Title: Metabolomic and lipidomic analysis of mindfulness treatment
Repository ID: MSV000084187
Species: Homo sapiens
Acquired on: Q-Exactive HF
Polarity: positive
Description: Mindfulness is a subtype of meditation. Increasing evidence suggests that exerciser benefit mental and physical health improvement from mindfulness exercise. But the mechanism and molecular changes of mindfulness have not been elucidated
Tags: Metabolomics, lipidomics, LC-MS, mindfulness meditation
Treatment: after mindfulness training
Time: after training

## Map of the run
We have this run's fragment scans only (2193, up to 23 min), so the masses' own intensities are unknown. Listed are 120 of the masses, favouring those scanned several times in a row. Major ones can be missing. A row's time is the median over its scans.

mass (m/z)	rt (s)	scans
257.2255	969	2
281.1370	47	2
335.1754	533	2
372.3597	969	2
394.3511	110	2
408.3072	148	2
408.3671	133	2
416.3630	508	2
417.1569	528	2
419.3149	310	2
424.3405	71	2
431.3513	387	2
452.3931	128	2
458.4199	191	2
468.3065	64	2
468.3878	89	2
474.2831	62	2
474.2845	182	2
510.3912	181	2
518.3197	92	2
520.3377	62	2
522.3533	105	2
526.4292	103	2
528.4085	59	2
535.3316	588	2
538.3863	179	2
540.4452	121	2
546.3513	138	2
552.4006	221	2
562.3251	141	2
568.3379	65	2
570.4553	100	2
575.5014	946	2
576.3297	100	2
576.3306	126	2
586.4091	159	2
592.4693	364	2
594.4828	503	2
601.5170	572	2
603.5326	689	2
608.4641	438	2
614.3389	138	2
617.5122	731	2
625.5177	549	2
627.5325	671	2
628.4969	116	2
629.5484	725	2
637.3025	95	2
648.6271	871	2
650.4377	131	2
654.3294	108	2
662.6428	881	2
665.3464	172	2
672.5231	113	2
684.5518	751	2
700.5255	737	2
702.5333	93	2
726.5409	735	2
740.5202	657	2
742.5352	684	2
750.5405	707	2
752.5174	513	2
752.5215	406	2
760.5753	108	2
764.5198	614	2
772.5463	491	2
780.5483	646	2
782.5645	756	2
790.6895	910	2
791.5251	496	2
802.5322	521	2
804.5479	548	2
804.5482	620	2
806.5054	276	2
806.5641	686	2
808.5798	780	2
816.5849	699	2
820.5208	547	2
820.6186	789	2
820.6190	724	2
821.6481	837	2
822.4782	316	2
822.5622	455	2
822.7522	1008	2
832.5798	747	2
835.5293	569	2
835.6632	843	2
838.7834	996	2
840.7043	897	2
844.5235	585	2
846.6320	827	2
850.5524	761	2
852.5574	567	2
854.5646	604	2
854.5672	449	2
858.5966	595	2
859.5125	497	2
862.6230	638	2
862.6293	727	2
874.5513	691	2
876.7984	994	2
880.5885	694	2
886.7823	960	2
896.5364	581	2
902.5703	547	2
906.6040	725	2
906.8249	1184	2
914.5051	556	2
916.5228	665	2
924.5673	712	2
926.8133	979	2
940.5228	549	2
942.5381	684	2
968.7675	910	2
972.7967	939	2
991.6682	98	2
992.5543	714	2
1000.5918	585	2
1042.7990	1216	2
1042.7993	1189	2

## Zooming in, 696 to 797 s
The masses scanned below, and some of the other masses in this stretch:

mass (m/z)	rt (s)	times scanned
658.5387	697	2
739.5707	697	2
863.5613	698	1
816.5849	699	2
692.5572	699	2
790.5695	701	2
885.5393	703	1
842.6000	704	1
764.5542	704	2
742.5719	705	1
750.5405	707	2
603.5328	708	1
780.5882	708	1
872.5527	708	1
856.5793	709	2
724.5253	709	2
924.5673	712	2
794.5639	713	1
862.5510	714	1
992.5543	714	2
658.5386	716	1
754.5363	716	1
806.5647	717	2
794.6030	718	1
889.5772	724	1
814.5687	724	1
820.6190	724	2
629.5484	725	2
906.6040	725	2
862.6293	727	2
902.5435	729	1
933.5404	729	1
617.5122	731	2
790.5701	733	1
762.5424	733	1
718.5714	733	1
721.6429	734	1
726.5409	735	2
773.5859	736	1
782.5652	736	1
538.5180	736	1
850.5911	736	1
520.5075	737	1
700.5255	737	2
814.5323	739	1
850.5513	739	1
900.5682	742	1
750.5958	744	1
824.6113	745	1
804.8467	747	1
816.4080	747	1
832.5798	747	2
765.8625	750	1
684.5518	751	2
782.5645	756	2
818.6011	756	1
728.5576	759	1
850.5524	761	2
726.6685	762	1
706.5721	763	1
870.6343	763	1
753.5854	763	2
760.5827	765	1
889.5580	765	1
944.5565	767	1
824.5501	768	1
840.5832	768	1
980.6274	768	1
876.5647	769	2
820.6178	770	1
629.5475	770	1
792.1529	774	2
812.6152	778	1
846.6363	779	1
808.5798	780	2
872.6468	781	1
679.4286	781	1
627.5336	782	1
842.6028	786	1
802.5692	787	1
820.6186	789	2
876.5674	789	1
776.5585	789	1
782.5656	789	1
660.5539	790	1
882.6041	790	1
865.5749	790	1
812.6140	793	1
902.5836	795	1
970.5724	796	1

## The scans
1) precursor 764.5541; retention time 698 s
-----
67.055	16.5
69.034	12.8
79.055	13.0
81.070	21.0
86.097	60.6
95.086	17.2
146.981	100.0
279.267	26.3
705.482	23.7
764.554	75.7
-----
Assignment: Composition C42H80NNaO7P+; not identified further. (p = 0.93). Likely class: Glycerophospholipids.
Peak formulas, by exact mass: 764.554 = C42H80NNaO7P+ precursor; 705.482 = C39H71NaO7P+ loss of C3H9N; 279.267 = C17H36NaO+; 146.981 = C2H5NaO4P+; 95.086 = C7H11+; 86.097 = C5H12N+; 81.070 = C6H9+; 79.055 = C6H7+; 69.034 = C4H5O+; 67.055 = C5H7+

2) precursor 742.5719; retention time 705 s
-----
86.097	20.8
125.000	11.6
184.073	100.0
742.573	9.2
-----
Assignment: Lipid: PC O-34:3 (C42H80NO7P, [M+H]+).
Peak formulas, by exact mass: 742.573 = C42H81NO7P+ precursor; 184.073 = C5H15NO4P+; 125.000 = C2H6O4P+; 86.097 = C5H12N+

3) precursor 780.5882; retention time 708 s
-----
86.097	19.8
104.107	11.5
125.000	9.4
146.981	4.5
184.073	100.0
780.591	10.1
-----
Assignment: Likely formula C45H82NO7P ([M+H]+, ion C45H83NO7P+). (p = 0.95).
Peak formulas, by exact mass: 780.591 = C45H83NO7P+ precursor; 184.073 = C5H15NO4P+; 125.000 = C2H6O4P+; 104.107 = C5H14NO+; 86.097 = C5H12N+

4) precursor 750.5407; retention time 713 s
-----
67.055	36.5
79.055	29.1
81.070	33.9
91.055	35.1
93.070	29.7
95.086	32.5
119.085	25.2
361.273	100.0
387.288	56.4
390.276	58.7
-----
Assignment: [M+H]+ of PE O-38:6, C43H76NO7P. (p = 0.96).
Peak formulas, by exact mass: 390.276 = C20H41NO4P+; 387.288 = C25H39O3+; 361.273 = C23H37O3+; 119.085 = C9H11+; 95.086 = C7H11+; 93.070 = C7H9+; 91.055 = C7H7+; 81.070 = C6H9+; 79.055 = C6H7+; 67.055 = C5H7+

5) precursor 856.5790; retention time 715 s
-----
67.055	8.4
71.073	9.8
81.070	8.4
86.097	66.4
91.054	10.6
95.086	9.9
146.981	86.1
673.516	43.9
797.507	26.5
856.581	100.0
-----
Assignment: Likely formula C48H84NO8P ([M+Na]+, ion C48H84NNaO8P+). (p = 0.92).
Peak formulas, by exact mass: 856.581 = C48H84NNaO8P+ precursor; 797.507 = C45H75NaO8P+ loss of C3H9N; 146.981 = C2H5NaO4P+; 95.086 = C7H11+; 91.054 = C7H7+; 86.097 = C5H12N+; 81.070 = C6H9+; 67.055 = C5H7+

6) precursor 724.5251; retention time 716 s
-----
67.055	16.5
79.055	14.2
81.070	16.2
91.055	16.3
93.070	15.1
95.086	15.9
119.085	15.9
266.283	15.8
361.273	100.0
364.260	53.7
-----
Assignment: [M+H]+ of PE O-36:5, C41H74NO7P. (p = 0.98).
Peak formulas, by exact mass: 364.260 = C18H39NO4P+; 361.273 = C23H37O3+; 266.283 = C18H36N+; 119.085 = C9H11+; 95.086 = C7H11+; 93.070 = C7H9+; 91.055 = C7H7+; 81.070 = C6H9+; 79.055 = C6H7+; 67.055 = C5H7+

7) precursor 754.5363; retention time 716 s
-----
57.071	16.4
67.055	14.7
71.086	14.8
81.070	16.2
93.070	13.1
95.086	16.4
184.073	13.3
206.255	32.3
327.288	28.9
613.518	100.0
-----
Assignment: Composition C42H77NO8P+; not identified further. (p = 1.00). Likely class: Glycerophospholipids.
Peak formulas, by exact mass: 613.518 = C40H69O4+; 184.073 = C5H15NO4P+; 95.086 = C7H11+; 93.070 = C7H9+; 81.070 = C6H9+; 71.086 = C5H11+; 67.055 = C5H7+; 57.071 = C4H9+

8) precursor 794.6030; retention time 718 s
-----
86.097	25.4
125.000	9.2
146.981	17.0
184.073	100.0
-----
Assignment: Likely formula C46H84NO7P ([M+H]+, ion C46H85NO7P+). (p = 0.94).
Peak formulas, by exact mass: 184.073 = C5H15NO4P+; 125.000 = C2H6O4P+; 86.097 = C5H12N+

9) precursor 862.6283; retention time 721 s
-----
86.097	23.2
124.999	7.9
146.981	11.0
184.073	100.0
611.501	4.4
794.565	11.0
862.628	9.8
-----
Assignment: Likely formula C50H88NO8P ([M+H]+, ion C50H89NO8P+). (p = 0.91).
Peak formulas, by exact mass: 862.628 = C50H89NO8P+ precursor; 184.073 = C5H15NO4P+; 124.999 = C2H6O4P+; 86.097 = C5H12N+

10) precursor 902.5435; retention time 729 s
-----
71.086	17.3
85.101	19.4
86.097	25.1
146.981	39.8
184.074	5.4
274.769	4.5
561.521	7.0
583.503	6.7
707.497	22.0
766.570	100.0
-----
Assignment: Fragments with one fitting formula: 86.097 C5H12N+, 85.101 C6H13+, 71.086 C5H11+.

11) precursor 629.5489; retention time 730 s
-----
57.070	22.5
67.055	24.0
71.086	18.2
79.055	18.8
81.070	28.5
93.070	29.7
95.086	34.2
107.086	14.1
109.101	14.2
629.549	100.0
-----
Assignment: Best ion formula, uncertain: C41H73O4+. (p = 0.74).
Peak formulas, by exact mass: 629.549 = C41H73O4+ precursor; 109.101 = C8H13+; 107.086 = C8H11+; 95.086 = C7H11+; 93.070 = C7H9+; 81.070 = C6H9+; 79.055 = C6H7+; 71.086 = C5H11+; 67.055 = C5H7+; 57.070 = C4H9+

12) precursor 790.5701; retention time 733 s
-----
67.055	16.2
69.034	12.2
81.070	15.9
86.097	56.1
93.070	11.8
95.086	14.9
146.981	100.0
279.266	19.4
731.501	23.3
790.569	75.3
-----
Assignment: Losses from the precursor: C3H9N to 731.501. Fragments with one fitting formula: 95.086 C7H11+, 93.070 C7H9+, 86.097 C5H12N+, 81.070 C6H9+, 69.034 C4H5O+, 67.055 C5H7+. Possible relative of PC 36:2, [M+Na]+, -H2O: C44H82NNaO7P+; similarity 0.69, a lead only.

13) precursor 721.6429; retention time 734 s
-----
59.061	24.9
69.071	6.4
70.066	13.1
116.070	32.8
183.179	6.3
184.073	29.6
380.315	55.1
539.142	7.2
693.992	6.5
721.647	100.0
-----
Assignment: Fragments with one fitting formula: 116.070 C5H10NO2+, 70.066 C4H8N+, 69.071 C5H9+, 59.061 C2H7N2+. Possible markers: 70.066 (proline immonium).

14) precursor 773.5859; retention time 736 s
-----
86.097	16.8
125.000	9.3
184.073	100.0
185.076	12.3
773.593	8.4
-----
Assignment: Best ion formula, uncertain: C43H83NO8P+. The selected precursor is its M+1 isotope peak. (p = 0.52)

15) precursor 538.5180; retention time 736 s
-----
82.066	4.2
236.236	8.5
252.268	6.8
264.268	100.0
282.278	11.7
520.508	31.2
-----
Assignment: ceramide; Cer 18:1;O2/16:0; C34H67NO3; [M+H]+.
Peak formulas, by exact mass: 520.508 = C34H66NO2+ loss of H2O; 82.066 = C5H8N+

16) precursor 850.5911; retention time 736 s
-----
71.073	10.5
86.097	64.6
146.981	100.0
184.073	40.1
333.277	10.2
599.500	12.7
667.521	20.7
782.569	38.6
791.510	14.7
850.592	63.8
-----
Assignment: Likely formula C46H86NO9P ([M+Na]+, ion C46H86NNaO9P+). (p = 0.77). Likely class: Glycerophospholipids.
Peak formulas, by exact mass: 850.592 = C46H86NNaO9P+ precursor; 599.500 = C37H68NaO4+; 333.277 = C20H38NaO2+; 146.981 = C2H5NaO4P+; 86.097 = C5H12N+

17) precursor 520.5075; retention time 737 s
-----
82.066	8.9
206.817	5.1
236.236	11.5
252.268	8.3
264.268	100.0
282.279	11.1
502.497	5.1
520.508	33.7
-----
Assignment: Appears at about the same time as scan 15, and together they fit one molecule, C34H67NO3, as [M+H]+ there and [M+H-H2O]+ here. The ion is then C34H66NO2+.

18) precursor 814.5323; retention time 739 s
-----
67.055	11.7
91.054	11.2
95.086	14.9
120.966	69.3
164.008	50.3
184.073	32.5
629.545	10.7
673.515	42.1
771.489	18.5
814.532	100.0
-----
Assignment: Composition C45H78NNaO8P+; not identified further. (p = 0.93). Likely class: Glycerophospholipids.
Peak formulas, by exact mass: 814.532 = C45H78NNaO8P+ precursor; 164.008 = C2H8NNaO4P+; 95.086 = C7H11+; 91.054 = C7H7+; 67.055 = C5H7+

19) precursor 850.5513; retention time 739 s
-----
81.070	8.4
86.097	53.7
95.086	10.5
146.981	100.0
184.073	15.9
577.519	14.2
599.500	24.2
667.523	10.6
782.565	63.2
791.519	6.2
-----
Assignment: Fragments with one fitting formula: 95.086 C7H11+, 86.097 C5H12N+, 81.070 C6H9+.

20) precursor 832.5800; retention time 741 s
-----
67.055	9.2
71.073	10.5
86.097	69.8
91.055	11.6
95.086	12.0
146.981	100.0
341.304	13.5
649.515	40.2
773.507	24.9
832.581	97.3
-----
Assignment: Best ion formula, uncertain: C46H84NNaO8P+. (p = 0.85). Likely class: Glycerophospholipids.
Peak formulas, by exact mass: 832.581 = C46H84NNaO8P+ precursor; 773.507 = C43H75NaO8P+ loss of C3H9N; 341.304 = C21H41O3+; 146.981 = C2H5NaO4P+; 95.086 = C7H11+; 91.055 = C7H7+; 86.097 = C5H12N+; 67.055 = C5H7+

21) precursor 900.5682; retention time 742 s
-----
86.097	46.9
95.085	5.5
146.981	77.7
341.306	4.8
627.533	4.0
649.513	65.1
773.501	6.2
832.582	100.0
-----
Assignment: Fragments with one fitting formula: 95.085 C7H11+, 86.097 C5H12N+. Possible markers: 86.097 (leucine or isoleucine immonium).

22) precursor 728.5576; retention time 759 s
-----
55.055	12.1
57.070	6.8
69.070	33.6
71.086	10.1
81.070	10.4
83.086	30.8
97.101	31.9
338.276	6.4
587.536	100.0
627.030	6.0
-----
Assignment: Composition C41H79NO7P+; not identified further. (p = 0.98). Likely class: Glycerophospholipids.
Peak formulas, by exact mass: 97.101 = C7H13+; 83.086 = C6H11+; 81.070 = C6H9+; 71.086 = C5H11+; 69.070 = C5H9+; 57.070 = C4H9+; 55.055 = C4H7+

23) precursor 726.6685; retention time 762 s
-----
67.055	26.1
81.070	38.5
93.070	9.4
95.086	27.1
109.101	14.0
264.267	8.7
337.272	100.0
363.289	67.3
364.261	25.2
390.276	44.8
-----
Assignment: Fragments with one fitting formula: 109.101 C8H13+, 95.086 C7H11+, 93.070 C7H9+, 81.070 C6H9+, 67.055 C5H7+.

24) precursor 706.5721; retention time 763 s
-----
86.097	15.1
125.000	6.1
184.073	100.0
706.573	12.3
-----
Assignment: Likely formula C39H80NO7P ([M+H]+, ion C39H81NO7P+). (p = 0.89). Likely class: Glycerophospholipids.
Peak formulas, by exact mass: 706.573 = C39H81NO7P+ precursor; 184.073 = C5H15NO4P+; 125.000 = C2H6O4P+; 86.097 = C5H12N+

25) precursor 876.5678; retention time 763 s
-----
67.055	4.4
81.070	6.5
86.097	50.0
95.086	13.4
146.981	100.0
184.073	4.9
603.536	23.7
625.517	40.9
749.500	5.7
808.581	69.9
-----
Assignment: Fragments with one fitting formula: 95.086 C7H11+, 86.097 C5H12N+, 81.070 C6H9+.

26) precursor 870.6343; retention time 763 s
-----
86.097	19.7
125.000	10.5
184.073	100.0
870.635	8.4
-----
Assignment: Likely the lipid PC 44:7 (C52H90NO8P, [M+H-H2O]+). (p = 0.75).
Peak formulas, by exact mass: 870.635 = C52H89NO7P+ precursor; 184.073 = C5H15NO4P+; 125.000 = C2H6O4P+; 86.097 = C5H12N+

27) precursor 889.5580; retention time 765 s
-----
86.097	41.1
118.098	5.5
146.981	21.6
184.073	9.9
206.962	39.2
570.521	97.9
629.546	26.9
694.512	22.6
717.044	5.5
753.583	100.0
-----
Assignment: Fragments with one fitting formula: 118.098 C4H12N3O+, 86.097 C5H12N+.

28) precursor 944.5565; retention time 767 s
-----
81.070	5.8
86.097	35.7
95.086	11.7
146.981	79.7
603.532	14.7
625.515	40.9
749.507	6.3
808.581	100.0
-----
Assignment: Fragments with one fitting formula: 95.086 C7H11+, 86.097 C5H12N+, 81.070 C6H9+. Possible markers: 86.097 (leucine or isoleucine immonium).

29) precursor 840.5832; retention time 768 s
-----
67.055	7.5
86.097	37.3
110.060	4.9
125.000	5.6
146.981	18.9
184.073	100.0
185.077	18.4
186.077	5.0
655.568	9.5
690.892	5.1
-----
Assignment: Best ion formula, uncertain: C48H84NNaO7P+. This scan alone may not settle the call. (p = 0.62).
Peak formulas, by exact mass: 655.568 = C43H75O4+; 146.981 = C2H5NaO4P+; 110.060 = C6H8NO+; 86.097 = C5H12N+; 67.055 = C5H7+

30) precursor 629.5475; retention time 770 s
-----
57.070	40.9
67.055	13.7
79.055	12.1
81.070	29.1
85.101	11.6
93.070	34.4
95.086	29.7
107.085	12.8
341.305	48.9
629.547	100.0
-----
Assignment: Best ion formula, uncertain: C41H73O4+. (p = 0.74).
Peak formulas, by exact mass: 629.547 = C41H73O4+ precursor; 341.305 = C21H41O3+; 107.085 = C8H11+; 95.086 = C7H11+; 93.070 = C7H9+; 85.101 = C6H13+; 81.070 = C6H9+; 79.055 = C6H7+; 67.055 = C5H7+; 57.070 = C4H9+

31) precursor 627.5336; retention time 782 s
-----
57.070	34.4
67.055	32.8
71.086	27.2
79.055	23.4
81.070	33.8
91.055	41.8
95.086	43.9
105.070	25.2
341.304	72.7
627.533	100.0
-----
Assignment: Best ion formula, uncertain: C41H71O4+. (p = 0.51).
Peak formulas, by exact mass: 627.533 = C41H71O4+ precursor; 341.304 = C21H41O3+; 105.070 = C8H9+; 95.086 = C7H11+; 91.055 = C7H7+; 81.070 = C6H9+; 79.055 = C6H7+; 71.086 = C5H11+; 67.055 = C5H7+; 57.070 = C4H9+

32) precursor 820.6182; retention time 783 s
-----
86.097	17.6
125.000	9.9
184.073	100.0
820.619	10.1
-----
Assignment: [M+H]+ of PC O-40:6, C48H86NO7P (rule-based lipid annotation). Only the total of carbons and double bonds is known.
Peak formulas, by exact mass: 820.619 = C48H87NO7P+ precursor; 184.073 = C5H15NO4P+; 125.000 = C2H6O4P+; 86.097 = C5H12N+

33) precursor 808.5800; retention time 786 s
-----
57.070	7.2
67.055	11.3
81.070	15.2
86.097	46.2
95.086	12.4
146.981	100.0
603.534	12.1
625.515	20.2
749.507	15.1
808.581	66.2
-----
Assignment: Best ion formula, uncertain: C44H84NNaO8P+. (p = 0.81). Likely class: Glycerophospholipids.
Peak formulas, by exact mass: 808.581 = C44H84NNaO8P+ precursor; 749.507 = C41H75NaO8P+ loss of C3H9N; 146.981 = C2H5NaO4P+; 95.086 = C7H11+; 86.097 = C5H12N+; 81.070 = C6H9+; 67.055 = C5H7+; 57.070 = C4H9+

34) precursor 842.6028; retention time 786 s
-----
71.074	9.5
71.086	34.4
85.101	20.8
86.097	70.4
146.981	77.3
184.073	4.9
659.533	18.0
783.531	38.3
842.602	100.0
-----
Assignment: Appears at about the same time as scan 32, and together they fit one molecule, C48H86NO7P, as [M+H]+ there and [M+Na]+ here. That would make the ion C48H86NNaO7P+.
Peak formulas, by exact mass: 842.602 = C48H86NNaO7P+ precursor; 783.531 = C45H77NaO7P+ loss of C3H9N; 146.981 = C2H5NaO4P+; 86.097 = C5H12N+; 85.101 = C6H13+; 71.086 = C5H11+

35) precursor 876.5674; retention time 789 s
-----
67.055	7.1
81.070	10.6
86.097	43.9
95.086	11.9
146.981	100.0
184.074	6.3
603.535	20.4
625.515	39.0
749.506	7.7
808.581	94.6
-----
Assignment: Fragments with one fitting formula: 95.086 C7H11+, 86.097 C5H12N+, 81.070 C6H9+, 67.055 C5H7+.

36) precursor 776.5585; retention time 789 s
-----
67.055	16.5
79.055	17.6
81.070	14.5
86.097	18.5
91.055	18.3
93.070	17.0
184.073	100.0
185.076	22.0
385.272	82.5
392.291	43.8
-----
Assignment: Best ion formula, uncertain: C45H79NO7P+. (p = 0.85). Likely class: Glycerophospholipids.
Peak formulas, by exact mass: 392.291 = C20H43NO4P+; 184.073 = C5H15NO4P+; 93.070 = C7H9+; 91.055 = C7H7+; 86.097 = C5H12N+; 81.070 = C6H9+; 79.055 = C6H7+; 67.055 = C5H7+

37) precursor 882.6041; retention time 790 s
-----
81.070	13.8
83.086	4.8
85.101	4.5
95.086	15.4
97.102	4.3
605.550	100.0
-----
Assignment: [M+NH4]+ of PI 36:1, C45H85O13P (rule-based lipid annotation).
Peak formulas, by exact mass: 605.550 = C39H73O4+; 97.102 = C7H13+; 95.086 = C7H11+; 85.101 = C6H13+; 83.086 = C6H11+; 81.070 = C6H9+

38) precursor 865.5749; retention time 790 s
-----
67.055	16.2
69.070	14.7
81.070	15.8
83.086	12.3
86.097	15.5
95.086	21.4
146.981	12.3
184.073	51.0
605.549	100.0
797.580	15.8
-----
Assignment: Comes out with scan 37, and together they fit one molecule, C45H85O13P, as [M+NH4]+ there and [M+H]+ here. Without that clue: Fragments with one fitting formula: 95.086 C7H11+, 86.097 C5H12N+, 83.086 C6H11+, 81.070 C6H9+, 69.070 C5H9+, 67.055 C5H7+.

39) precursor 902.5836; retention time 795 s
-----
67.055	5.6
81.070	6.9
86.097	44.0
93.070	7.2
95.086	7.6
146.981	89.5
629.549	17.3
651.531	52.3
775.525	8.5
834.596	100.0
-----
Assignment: Best ion formula, uncertain: C49H86NNaO10P+. Another ion of the same compound would help confirm this. (p = 0.66).
Peak formulas, by exact mass: 146.981 = C2H5NaO4P+; 95.086 = C7H11+; 93.070 = C7H9+; 86.097 = C5H12N+; 81.070 = C6H9+; 67.055 = C5H7+

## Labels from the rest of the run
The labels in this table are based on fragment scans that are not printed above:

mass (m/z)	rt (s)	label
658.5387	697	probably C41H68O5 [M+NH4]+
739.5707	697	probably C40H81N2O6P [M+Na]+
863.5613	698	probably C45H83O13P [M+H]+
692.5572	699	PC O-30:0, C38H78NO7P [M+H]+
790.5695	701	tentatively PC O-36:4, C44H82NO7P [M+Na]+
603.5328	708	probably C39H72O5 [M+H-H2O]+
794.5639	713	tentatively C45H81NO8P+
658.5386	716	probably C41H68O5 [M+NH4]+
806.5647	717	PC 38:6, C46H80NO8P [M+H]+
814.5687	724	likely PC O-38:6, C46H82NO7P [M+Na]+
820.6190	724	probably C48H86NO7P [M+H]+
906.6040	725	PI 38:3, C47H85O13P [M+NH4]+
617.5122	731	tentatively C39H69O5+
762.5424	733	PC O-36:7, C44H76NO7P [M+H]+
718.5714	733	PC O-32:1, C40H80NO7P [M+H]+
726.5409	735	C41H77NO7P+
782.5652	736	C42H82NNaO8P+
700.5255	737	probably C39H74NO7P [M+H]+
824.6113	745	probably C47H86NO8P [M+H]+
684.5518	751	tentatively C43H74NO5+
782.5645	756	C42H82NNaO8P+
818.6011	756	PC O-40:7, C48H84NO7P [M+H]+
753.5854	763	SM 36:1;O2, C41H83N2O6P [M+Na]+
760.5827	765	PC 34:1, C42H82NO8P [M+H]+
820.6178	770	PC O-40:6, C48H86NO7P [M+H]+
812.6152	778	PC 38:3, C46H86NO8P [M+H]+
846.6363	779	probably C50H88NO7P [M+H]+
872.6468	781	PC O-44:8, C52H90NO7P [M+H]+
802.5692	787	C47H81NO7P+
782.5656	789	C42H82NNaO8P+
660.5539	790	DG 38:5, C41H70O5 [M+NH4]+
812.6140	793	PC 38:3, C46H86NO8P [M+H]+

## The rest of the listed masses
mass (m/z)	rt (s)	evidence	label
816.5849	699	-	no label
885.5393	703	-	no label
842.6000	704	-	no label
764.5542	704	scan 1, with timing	probably [M+Na]+ of the molecule that gives 742.5719 (PC O-34:3)
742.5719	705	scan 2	PC O-34:3, C42H80NO7P [M+H]+
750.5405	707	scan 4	PE O-38:6, C43H76NO7P [M+H]+
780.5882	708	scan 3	probably C45H82NO7P [M+H]+
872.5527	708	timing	probably [M+K]+ of the molecule that gives 856.5793 (C48H84NO8P)
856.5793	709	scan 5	probably C48H84NO8P [M+Na]+
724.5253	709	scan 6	PE O-36:5, C41H74NO7P [M+H]+
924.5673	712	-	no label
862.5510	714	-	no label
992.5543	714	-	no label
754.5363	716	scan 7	C42H77NO8P+
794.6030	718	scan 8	probably C46H84NO7P [M+H]+
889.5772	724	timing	probably [M+H]+ of the molecule that gives 906.6040 (PI 38:3)
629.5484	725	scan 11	tentatively C41H73O4+
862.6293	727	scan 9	probably C50H88NO8P [M+H]+
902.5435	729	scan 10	no label
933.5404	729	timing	probably [M+2Na-H]+ of the molecule that gives 906.6040 (PI 38:3)
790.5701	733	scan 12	no label
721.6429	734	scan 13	no label
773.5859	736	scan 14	perhaps an isotope peak of C43H83NO8P+
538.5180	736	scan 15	Cer 18:1;O2/16:0, C34H67NO3 [M+H]+
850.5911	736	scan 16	probably C46H86NO9P [M+Na]+
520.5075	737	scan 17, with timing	probably [M+H-H2O]+ of the molecule that gives 538.5180 (Cer 18:1;O2/16:0)
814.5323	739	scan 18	C45H78NNaO8P+
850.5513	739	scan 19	no label
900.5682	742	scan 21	no label
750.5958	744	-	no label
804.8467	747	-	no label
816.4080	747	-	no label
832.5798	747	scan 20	tentatively C46H84NNaO8P+
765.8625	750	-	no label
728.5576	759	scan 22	C41H79NO7P+
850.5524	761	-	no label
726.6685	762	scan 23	no label
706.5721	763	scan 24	probably C39H80NO7P [M+H]+
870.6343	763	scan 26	likely PC 44:7, C52H90NO8P [M+H-H2O]+
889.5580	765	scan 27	no label
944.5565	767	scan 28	no label
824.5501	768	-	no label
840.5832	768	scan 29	tentatively C48H84NNaO7P+
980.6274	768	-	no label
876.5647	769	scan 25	no label
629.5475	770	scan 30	tentatively C41H73O4+
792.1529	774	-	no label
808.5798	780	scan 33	tentatively C44H84NNaO8P+
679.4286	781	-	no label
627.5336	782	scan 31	tentatively C41H71O4+
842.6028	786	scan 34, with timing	probably [M+Na]+ of the molecule that gives 820.6186 (PC O-40:6)
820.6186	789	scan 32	PC O-40:6, C48H86NO7P [M+H]+
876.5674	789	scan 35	no label
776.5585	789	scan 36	tentatively C45H79NO7P+
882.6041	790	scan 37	PI 36:1, C45H85O13P [M+NH4]+
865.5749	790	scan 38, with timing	probably [M+H]+ of the molecule that gives 882.6041 (PI 36:1)
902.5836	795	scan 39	tentatively C49H86NNaO10P+
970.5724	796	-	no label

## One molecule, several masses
- At 705 s, 2 masses probably come from one molecule, PC O-34:3 (C42H80NO7P): 742.5719 [M+H]+ and 764.5542 [M+Na]+.
- At 709 s, 2 masses probably come from one molecule, C48H84NO8P: 856.5793 [M+Na]+ and 872.5527 [M+K]+.
- At 725 s, 3 masses probably come from one molecule, PI 38:3 (C47H85O13P): 906.6040 [M+NH4]+, 889.5772 [M+H]+ and 933.5404 [M+2Na-H]+.
- At 736 s, 2 masses probably come from one molecule, Cer 18:1;O2/16:0 (C34H67NO3): 538.5180 [M+H]+ and 520.5075 [M+H-H2O]+.
- At 789 s, 2 masses probably come from one molecule, PC O-40:6 (C48H86NO7P): 820.6186 [M+H]+ and 842.6028 [M+Na]+.
- At 790 s, 2 masses probably come from one molecule, PI 36:1 (C45H85O13P): 882.6041 [M+NH4]+ and 865.5749 [M+H]+.